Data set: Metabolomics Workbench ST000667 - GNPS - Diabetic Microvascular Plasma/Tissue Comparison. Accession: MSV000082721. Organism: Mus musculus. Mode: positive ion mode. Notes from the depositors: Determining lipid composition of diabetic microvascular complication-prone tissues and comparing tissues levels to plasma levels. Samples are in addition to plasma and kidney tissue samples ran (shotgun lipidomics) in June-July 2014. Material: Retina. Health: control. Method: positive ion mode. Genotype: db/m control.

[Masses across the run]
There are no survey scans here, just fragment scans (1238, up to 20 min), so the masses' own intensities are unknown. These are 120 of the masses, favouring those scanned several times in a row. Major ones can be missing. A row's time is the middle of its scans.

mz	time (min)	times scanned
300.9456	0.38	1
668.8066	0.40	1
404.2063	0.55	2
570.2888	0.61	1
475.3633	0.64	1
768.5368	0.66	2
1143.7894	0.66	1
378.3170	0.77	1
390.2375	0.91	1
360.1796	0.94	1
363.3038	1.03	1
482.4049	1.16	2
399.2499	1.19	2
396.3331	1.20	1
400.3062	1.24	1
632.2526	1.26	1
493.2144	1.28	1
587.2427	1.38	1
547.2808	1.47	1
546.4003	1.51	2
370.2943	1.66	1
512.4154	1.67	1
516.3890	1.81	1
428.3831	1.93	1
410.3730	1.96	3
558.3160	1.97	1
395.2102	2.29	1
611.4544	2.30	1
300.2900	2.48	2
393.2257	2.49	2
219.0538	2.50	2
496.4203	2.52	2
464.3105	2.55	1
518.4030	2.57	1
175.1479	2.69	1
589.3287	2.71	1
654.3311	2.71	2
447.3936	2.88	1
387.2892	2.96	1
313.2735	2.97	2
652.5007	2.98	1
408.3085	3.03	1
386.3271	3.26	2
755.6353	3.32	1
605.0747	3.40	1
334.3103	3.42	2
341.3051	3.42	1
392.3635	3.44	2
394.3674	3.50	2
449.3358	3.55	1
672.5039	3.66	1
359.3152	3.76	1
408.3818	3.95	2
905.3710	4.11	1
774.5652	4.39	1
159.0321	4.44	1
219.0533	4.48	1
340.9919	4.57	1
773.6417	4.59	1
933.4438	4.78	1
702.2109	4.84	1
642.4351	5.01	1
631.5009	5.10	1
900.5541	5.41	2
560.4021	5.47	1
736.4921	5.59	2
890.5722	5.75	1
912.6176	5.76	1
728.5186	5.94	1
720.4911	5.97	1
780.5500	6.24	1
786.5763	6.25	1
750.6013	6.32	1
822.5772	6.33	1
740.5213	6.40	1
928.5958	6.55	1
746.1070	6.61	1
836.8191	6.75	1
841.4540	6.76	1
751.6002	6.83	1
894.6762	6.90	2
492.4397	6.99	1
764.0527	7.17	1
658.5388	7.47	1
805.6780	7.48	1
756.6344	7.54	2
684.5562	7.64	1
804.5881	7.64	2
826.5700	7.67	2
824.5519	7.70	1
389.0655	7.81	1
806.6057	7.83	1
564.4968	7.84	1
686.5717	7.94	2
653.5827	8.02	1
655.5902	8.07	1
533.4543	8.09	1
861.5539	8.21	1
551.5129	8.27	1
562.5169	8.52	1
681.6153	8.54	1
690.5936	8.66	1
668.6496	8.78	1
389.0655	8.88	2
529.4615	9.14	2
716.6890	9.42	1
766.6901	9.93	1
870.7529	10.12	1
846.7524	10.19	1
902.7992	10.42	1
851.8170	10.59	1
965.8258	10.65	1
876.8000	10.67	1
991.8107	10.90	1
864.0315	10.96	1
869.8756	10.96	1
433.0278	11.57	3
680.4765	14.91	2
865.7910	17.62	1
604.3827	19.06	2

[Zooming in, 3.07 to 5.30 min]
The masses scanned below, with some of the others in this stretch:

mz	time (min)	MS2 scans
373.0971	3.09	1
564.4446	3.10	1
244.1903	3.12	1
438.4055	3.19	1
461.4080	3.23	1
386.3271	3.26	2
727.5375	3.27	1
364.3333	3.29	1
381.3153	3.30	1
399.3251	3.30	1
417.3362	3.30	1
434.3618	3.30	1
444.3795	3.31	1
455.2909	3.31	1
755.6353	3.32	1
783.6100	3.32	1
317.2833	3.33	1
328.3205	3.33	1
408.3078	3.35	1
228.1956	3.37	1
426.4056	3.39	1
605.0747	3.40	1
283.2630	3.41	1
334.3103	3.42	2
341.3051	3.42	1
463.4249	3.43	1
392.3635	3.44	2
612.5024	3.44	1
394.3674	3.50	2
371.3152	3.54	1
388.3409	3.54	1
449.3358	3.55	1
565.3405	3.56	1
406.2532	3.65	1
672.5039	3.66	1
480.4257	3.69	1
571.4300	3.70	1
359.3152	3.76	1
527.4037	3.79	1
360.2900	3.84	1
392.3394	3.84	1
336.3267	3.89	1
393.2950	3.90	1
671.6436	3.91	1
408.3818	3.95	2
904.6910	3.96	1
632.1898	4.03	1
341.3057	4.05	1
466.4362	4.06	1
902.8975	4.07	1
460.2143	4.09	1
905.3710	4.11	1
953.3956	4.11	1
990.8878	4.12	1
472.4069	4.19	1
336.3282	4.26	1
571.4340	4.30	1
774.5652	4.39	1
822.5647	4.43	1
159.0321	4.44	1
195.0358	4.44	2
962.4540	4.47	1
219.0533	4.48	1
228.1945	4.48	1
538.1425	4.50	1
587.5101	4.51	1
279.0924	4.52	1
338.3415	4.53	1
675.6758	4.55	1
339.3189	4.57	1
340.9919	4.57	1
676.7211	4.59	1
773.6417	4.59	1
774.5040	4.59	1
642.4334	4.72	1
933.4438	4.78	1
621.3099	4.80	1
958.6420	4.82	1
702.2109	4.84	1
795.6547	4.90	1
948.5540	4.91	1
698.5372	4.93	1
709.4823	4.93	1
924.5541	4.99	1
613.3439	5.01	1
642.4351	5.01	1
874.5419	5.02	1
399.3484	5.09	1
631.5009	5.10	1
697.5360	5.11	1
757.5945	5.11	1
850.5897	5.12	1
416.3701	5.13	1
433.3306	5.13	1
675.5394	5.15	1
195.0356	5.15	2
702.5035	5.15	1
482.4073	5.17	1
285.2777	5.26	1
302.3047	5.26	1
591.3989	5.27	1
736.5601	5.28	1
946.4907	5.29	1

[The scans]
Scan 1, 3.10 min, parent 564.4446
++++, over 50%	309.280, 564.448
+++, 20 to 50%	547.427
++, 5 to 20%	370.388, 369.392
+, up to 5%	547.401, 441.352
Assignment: [M+NH4]+ of C30H58O8; a weak lead is CCCCCCCCC=CCCCCCCCC(=O)OCCOCCOCCOCCOCCOCCO or something close to it. Class: Fatty Acyls. A better scan would help confirm this.
Assigned peaks: 564.448 = C30H62NO8+ (precursor); 309.280 = C20H37O2+

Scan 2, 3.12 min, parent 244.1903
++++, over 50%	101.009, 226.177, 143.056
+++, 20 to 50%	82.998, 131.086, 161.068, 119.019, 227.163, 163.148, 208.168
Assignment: No confident match or formula.

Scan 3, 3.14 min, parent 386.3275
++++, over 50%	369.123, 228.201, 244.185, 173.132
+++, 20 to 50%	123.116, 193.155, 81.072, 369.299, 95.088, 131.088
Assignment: Fragments with one fitting formula: 173.132 C13H17+.

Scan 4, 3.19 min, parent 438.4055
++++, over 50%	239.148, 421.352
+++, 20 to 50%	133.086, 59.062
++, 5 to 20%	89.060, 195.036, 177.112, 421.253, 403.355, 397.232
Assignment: Fragments with one fitting formula: 133.086 C6H13O3+, 89.060 C4H9O2+. Commonly read as 133.086 (polyethylene glycol unit), though other structures fit.

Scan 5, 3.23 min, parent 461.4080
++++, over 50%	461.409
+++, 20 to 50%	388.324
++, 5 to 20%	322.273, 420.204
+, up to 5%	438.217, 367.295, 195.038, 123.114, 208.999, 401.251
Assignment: Ion formula probably C29H53N2O2+. A better scan would help confirm this.

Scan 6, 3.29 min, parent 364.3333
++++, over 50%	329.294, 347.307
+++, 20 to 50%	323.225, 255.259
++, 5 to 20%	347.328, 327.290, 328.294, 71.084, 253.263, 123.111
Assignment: Ion formula probably C20H47NO2P+. This ion alone may not settle the call.

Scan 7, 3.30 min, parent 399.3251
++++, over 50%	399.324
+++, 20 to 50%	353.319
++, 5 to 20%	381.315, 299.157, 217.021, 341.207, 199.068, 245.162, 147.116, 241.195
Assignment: Ion formula C27H43O2+; adduct and structure open. Class: Steroids and steroid derivatives.
Possible structures (probability): Calcitriol, C=C1C(=CC=C2CCCC3(C)C2CCC3C(C)CCCC(C)(C)O)CC(O)CC1O as [M+H-H2O]+ (0.35); Secalciferol, C=C1CCC(O)CC1=CC=C1CCCC2(C)C1CCC2C(C)CCC(O)C(C)(C)O as [M+H-H2O]+ (0.25); Tacalcitol, C=C1C(=CC=C2CCCC3(C)C2CCC3C(C)CCC(O)C(C)C)CC(O)CC1O as [M+H-H2O]+ (0.09); C=C1CCC(O)CC1=CC=C1CCCC2(C)C1CCC2C(C)CCCC1(C)CO1 as [M+H]+ (0.05); not listed (0.26)
Assigned peaks: 399.324 = C27H43O2+ (precursor); 381.315 = C27H41O+ loss of H2O; 353.319 = C26H41+ loss of CH2O2; 241.195 = C18H25+; 147.116 = C11H15+

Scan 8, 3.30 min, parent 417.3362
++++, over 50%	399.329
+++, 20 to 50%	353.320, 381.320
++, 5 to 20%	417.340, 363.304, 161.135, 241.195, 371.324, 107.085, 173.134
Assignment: Ion formula probably C27H45O3+. This ion alone may not settle the call.

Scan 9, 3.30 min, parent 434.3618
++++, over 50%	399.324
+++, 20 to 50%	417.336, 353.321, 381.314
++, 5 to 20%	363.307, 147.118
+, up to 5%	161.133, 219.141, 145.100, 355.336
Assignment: Likely formula C27H44O3 ([M+NH4]+, ion C27H48NO3+).
Assigned peaks: 417.336 = C27H45O3+ loss of NH3; 399.324 = C27H43O2+ loss of H2O + NH3; 381.314 = C27H41O+ loss of 2 H2O + NH3; 355.336 = C26H43+ loss of CH5NO3; 353.321 = C26H41+; 161.133 = C12H17+; 147.118 = C11H15+

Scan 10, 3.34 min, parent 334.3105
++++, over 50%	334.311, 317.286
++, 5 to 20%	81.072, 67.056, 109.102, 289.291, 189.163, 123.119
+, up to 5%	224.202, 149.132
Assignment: Ion formula C22H40NO+; adduct and structure open. A better scan would help confirm this.
Assigned peaks: 334.311 = C22H40NO+ (precursor); 317.286 = C22H37O+ loss of NH3; 289.291 = C21H37+ loss of CH3NO; 224.202 = C14H26NO+; 149.132 = C11H17+; 109.102 = C8H13+

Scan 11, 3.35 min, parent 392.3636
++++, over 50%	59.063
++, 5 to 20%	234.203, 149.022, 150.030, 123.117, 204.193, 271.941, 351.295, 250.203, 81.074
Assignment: Fragments with one fitting formula: 150.030 C6H4N3O2+, 123.117 C9H15+.

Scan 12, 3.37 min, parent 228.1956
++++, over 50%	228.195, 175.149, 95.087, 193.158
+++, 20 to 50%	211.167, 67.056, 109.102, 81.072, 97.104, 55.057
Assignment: Ion formula C13H26NO2+; adduct and structure open. A better scan would help confirm this.

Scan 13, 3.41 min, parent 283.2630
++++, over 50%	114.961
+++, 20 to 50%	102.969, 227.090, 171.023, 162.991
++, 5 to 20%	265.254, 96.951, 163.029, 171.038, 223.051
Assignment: Ion formula probably C18H35O2+. Some main peaks are unassigned, so the spectrum may be mixed.

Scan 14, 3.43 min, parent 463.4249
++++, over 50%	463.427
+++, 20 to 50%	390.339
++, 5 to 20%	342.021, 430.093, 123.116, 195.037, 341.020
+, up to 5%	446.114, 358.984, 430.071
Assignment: Ion formula probably C29H55N2O2+.

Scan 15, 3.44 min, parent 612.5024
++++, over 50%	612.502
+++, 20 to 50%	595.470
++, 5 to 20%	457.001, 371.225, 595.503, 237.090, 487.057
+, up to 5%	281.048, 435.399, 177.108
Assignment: Ion formula probably C32H70NO9+. A better scan would help confirm this.

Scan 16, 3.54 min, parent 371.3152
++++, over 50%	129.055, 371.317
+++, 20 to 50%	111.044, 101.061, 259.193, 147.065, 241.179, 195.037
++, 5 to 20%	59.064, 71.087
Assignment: Likely formula C22H42O4 ([M+H]+, ion C22H43O4+). Class: Fatty Acyls.
Assigned peaks: 371.317 = C22H43O4+ (precursor); 147.065 = C6H11O4+; 129.055 = C6H9O3+; 111.044 = C6H7O2+; 101.061 = C5H9O2+

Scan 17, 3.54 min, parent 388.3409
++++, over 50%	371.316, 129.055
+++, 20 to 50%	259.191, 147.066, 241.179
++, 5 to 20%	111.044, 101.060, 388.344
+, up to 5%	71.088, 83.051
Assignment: Appears at about the same time as scan 16, and the two masses fit one molecule, C22H42O4, as [M+H]+ there and [M+NH4]+ here. That would make the ion C22H46NO4+.
Assigned peaks: 388.344 = C22H46NO4+ (precursor); 371.316 = C22H43O4+ loss of NH3; 259.191 = C14H27O4+; 147.066 = C6H11O4+; 129.055 = C6H9O3+; 111.044 = C6H7O2+; 101.060 = C5H9O2+

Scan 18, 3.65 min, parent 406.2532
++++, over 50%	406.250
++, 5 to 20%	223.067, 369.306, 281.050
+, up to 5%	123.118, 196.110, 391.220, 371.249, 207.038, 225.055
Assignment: No annotation.

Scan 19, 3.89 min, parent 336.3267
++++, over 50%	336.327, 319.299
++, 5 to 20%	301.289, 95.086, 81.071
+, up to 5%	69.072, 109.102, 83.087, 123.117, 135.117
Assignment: Ion formula C22H42NO+; adduct and structure open.
Assigned peaks: 336.327 = C22H42NO+ (precursor); 319.299 = C22H39O+ loss of NH3; 301.289 = C22H37+ loss of H2O + NH3; 135.117 = C10H15+; 123.117 = C9H15+; 109.102 = C8H13+; 95.086 = C7H11+

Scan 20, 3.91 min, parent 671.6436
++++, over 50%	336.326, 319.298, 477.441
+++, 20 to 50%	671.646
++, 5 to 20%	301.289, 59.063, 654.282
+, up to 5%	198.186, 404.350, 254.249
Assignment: A weak lead: FA 22:2 amide, C22H41NO, [2M+H]+. This ion alone may not settle the call.
Assigned peaks: 671.646 = C44H83N2O2+ (precursor); 477.441 = C30H57N2O2+; 336.326 = C22H42NO+; 301.289 = C22H37+; 198.186 = C12H24NO+

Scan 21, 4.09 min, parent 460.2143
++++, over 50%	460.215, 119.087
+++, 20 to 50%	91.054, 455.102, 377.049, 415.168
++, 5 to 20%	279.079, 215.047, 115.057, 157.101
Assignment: Fragments with one fitting formula: 157.101 C12H13+, 91.054 C7H7+. Commonly read as 91.054 (benzyl or tropylium), though other structures fit.

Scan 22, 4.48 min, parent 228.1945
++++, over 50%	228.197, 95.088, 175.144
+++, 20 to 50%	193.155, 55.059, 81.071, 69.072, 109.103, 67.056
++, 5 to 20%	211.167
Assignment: Ion formula probably C13H26NO2+. A better scan would help confirm this.

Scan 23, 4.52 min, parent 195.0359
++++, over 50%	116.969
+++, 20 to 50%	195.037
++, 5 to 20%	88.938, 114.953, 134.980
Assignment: Reads as inorganic or metal-containing ion.

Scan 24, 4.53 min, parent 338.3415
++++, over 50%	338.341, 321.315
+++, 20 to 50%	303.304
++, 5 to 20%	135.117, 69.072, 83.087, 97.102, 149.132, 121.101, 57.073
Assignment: Ion formula C22H44NO+; adduct and structure open.
Assigned peaks: 338.341 = C22H44NO+ (precursor); 321.315 = C22H41O+ loss of NH3; 303.304 = C22H39+ loss of H2O + NH3; 149.132 = C11H17+; 135.117 = C10H15+; 121.101 = C9H13+; 97.102 = C7H13+

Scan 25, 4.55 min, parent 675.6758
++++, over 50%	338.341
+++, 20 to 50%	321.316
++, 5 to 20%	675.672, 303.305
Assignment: Ion formula C44H87N2O2+; adduct and structure open.
Assigned peaks: 675.672 = C44H87N2O2+ (precursor); 338.341 = C22H44NO+; 321.316 = C22H41O+; 303.305 = C22H39+

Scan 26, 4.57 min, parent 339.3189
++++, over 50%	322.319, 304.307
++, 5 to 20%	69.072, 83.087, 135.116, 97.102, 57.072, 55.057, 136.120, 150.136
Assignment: Fragments with one fitting formula: 135.116 C10H15+.

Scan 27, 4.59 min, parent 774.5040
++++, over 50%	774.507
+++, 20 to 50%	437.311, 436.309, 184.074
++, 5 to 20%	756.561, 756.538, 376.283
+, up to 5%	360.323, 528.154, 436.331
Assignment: PC 36:8, C44H72NO8P, [M+H]+; phosphatidylcholine by its class-specific fragments. Only the total of carbons and double bonds is known.
Assigned peaks: 774.507 = C44H73NO8P+ (precursor); 436.309 = C26H45O3P+•; 184.074 = C5H15NO4P+

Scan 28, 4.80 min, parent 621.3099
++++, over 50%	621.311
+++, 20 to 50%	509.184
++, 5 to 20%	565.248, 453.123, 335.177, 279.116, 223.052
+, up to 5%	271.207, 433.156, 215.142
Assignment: Likely formula C33H50O7P2 ([M+H]+, ion C33H51O7P2+).
Assigned peaks: 621.311 = C33H51O7P2+ (precursor); 565.248 = C29H43O7P2+ loss of C4H8; 509.184 = C25H35O7P2+; 453.123 = C21H27O7P2+; 433.156 = C19H31O7P2+; 335.177 = C19H28O3P+; 271.207 = C19H27O+; 223.052 = C11H12O3P+; 215.142 = C15H19O+

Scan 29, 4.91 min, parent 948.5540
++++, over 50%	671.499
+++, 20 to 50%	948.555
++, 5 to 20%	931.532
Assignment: PI 42:10, C51H79O13P, [M+NH4]+; phosphatidylinositol by its class-specific fragments.
Assigned peaks: 948.555 = C51H83NO13P+ (precursor); 931.532 = C51H80O13P+ loss of NH3

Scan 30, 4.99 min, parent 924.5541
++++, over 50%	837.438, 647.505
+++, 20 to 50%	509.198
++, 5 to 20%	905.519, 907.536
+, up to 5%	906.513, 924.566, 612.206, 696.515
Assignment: PI 40:8, C49H79O13P, [M+NH4]+; phosphatidylinositol by its class-specific fragments.
Assigned peaks: 924.566 = C49H83NO13P+ (precursor); 907.536 = C49H80O13P+ loss of NH3

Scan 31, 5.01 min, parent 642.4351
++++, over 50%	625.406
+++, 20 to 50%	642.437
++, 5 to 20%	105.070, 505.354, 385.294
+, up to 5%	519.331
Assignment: Ion formula probably C38H60NO7+.

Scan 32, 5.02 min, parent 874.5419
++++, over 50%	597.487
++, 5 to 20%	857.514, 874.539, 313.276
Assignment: PI 36:5, C45H77O13P, [M+NH4]+; phosphatidylinositol by its class-specific fragments. Only the total of carbons and double bonds is known.
Assigned peaks: 874.539 = C45H81NO13P+ (precursor); 313.276 = C19H37O3+

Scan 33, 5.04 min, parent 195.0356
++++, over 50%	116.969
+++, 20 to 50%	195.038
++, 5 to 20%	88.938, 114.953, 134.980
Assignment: Reads as inorganic or metal-containing ion.

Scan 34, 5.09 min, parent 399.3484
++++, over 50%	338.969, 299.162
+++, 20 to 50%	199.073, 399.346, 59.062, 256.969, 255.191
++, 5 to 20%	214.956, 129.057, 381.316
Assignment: No confident match or formula.

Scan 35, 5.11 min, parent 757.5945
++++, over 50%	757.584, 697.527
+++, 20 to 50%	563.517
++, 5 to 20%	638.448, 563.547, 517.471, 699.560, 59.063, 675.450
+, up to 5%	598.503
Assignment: Ion formula probably C46H78N4NaO3+.
Assigned peaks: 697.527 = C44H70N2NaO3+ loss of C2H8N2; 563.547 = C34H72N2NaO2+

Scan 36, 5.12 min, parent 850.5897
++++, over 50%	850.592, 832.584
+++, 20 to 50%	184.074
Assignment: A weak lead: PC 40:6;O, C48H84NO9P, [M+H]+. A better scan would help confirm this.
Assigned peaks: 850.592 = C48H85NO9P+ (precursor); 832.584 = C48H83NO8P+ loss of H2O; 184.074 = C5H15NO4P+

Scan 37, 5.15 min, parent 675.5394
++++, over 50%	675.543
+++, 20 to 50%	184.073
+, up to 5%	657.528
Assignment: Lipid: SM 32:1;O2 (C37H75N2O6P, [M+H]+). Only the total of carbons and double bonds is known.
Assigned peaks: 675.543 = C37H76N2O6P+ (precursor); 184.073 = C5H15NO4P+

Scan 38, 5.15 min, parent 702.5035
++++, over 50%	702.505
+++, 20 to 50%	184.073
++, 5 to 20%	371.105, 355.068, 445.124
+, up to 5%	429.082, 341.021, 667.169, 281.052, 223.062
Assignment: Lipid: PC 30:2 (C38H72NO8P, [M+H]+). Sum composition; the individual chains are not resolved.
Assigned peaks: 702.505 = C38H73NO8P+ (precursor); 184.073 = C5H15NO4P+

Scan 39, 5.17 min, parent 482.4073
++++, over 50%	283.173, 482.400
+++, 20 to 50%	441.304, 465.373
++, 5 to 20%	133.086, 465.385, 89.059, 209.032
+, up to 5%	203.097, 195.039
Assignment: Fragments with one fitting formula: 133.086 C6H13O3+, 89.059 C4H9O2+. Commonly read as 133.086 (polyethylene glycol unit), though other structures fit.

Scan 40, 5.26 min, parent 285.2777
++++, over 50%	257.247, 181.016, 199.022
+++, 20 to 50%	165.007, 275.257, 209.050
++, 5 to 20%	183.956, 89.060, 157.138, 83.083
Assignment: Mass differences fit C2H4 to 257.247. Fragments with one fitting formula: 89.060 C4H9O2+.

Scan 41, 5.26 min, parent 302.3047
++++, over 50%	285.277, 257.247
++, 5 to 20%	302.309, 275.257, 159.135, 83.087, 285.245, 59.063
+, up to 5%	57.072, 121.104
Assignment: Ion formula probably C18H40NO2+. This ion alone may not settle the call.

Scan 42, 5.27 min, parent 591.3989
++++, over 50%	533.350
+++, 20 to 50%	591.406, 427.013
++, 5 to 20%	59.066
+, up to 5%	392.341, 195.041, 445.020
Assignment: Ranked ion formulas (unconfirmed): C33H55N2O7+, score 0.11.

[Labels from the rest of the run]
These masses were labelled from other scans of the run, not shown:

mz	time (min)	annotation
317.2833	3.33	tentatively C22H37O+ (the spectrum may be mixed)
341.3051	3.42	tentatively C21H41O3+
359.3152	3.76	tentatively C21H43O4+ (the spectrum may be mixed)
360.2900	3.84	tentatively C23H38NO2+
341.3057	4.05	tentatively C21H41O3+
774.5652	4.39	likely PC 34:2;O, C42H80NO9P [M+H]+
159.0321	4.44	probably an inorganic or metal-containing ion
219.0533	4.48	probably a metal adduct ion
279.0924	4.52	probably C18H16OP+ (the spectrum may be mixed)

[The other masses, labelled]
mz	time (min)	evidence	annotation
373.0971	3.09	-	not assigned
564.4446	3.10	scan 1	tentatively CCCCCCCCC=CCCCCCCCC(=O)OCCOCCOCCOCCOCCOCCO or an isomer, C30H58O8 [M+NH4]+, usually a lab contaminant
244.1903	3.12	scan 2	not assigned
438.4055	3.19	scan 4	not assigned
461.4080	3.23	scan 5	tentatively C29H53N2O2+
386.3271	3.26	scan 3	not assigned
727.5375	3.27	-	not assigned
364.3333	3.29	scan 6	tentatively C20H47NO2P+
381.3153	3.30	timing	probably [M+H-2H2O]+ of the molecule that gives 434.3618 (C27H44O3)
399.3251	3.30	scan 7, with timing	probably [M+H-H2O]+ of the molecule that gives 434.3618 (C27H44O3)
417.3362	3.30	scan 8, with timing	probably [M+H]+ of the molecule that gives 434.3618 (C27H44O3)
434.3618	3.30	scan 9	probably C27H44O3 [M+NH4]+
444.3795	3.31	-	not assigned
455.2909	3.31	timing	probably [M+K]+ of the molecule that gives 434.3618 (C27H44O3)
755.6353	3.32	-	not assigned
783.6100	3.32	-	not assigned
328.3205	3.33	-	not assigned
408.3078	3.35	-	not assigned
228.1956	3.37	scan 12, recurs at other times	probably C13H26NO2+ (perhaps background, or a peak's tail)
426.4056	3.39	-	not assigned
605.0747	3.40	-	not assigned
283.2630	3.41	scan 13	tentatively C18H35O2+ (the spectrum may be mixed)
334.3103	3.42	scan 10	probably C22H40NO+
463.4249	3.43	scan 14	tentatively C29H55N2O2+
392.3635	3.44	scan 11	not assigned
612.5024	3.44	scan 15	tentatively C32H70NO9+
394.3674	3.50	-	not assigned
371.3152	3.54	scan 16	probably C22H42O4 [M+H]+
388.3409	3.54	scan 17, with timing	probably [M+NH4]+ of the molecule that gives 371.3152 (C22H42O4)
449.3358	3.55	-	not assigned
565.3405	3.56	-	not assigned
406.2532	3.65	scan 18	not assigned
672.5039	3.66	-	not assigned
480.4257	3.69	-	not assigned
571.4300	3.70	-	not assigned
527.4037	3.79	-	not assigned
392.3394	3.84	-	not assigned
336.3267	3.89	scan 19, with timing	probably [M+H]+ of the molecule that gives 671.6436 (tentatively FA 22:2 amide), usually a lab contaminant
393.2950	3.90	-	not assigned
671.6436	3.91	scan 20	tentatively FA 22:2 amide, C22H41NO [2M+H]+, usually a lab contaminant
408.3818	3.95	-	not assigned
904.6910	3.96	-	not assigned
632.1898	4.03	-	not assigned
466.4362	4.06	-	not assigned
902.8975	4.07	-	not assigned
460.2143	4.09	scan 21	not assigned
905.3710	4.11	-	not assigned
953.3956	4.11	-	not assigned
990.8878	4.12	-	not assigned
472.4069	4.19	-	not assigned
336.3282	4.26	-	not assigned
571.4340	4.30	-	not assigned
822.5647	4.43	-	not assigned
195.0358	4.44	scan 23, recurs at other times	probably an inorganic or metal-containing ion (perhaps background, or a peak's tail)
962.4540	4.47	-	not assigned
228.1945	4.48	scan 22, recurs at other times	tentatively C13H26NO2+ (perhaps background, or a peak's tail)
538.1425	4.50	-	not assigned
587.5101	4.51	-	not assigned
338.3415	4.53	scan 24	C22H44NO+
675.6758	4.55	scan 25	C44H87N2O2+
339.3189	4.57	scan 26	not assigned
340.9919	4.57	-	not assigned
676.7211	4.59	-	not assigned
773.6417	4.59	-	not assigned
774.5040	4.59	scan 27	PC 36:8, C44H72NO8P [M+H]+
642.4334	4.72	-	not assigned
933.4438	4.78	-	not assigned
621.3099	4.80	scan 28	probably C33H50O7P2 [M+H]+
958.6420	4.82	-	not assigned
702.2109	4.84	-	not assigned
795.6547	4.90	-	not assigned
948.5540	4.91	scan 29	PI 42:10, C51H79O13P [M+NH4]+
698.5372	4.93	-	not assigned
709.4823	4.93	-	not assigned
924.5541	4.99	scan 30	PI 40:8, C49H79O13P [M+NH4]+
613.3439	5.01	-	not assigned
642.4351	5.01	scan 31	tentatively C38H60NO7+
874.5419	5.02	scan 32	PI 36:5, C45H77O13P [M+NH4]+
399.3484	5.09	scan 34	not assigned
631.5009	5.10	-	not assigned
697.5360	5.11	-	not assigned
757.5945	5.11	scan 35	tentatively C46H78N4NaO3+
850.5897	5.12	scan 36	tentatively PC 40:6;O, C48H84NO9P [M+H]+
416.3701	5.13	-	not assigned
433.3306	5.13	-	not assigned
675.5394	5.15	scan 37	SM 32:1;O2, C37H75N2O6P [M+H]+
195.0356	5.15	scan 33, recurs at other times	probably an inorganic or metal-containing ion (perhaps background, or a peak's tail)
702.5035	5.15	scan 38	PC 30:2, C38H72NO8P [M+H]+
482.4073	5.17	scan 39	not assigned
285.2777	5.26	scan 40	not assigned
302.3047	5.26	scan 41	tentatively C18H40NO2+
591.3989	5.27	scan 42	not assigned
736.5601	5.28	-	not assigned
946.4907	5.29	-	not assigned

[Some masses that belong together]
- At 3.30 min, 5 masses probably come from one molecule, C27H44O3: 434.3618 [M+NH4]+, 417.3362 [M+H]+, 455.2909 [M+K]+, 399.3251 [M+H-H2O]+ and 381.3153 [M+H-2H2O]+.
- At 3.54 min, 2 masses probably come from one molecule, C22H42O4: 371.3152 [M+H]+ and 388.3409 [M+NH4]+.
- At 3.91 min, 2 masses probably come from one molecule, tentatively FA 22:2 amide (C22H41NO), usually a lab contaminant: 671.6436 [2M+H]+ and 336.3267 [M+H]+.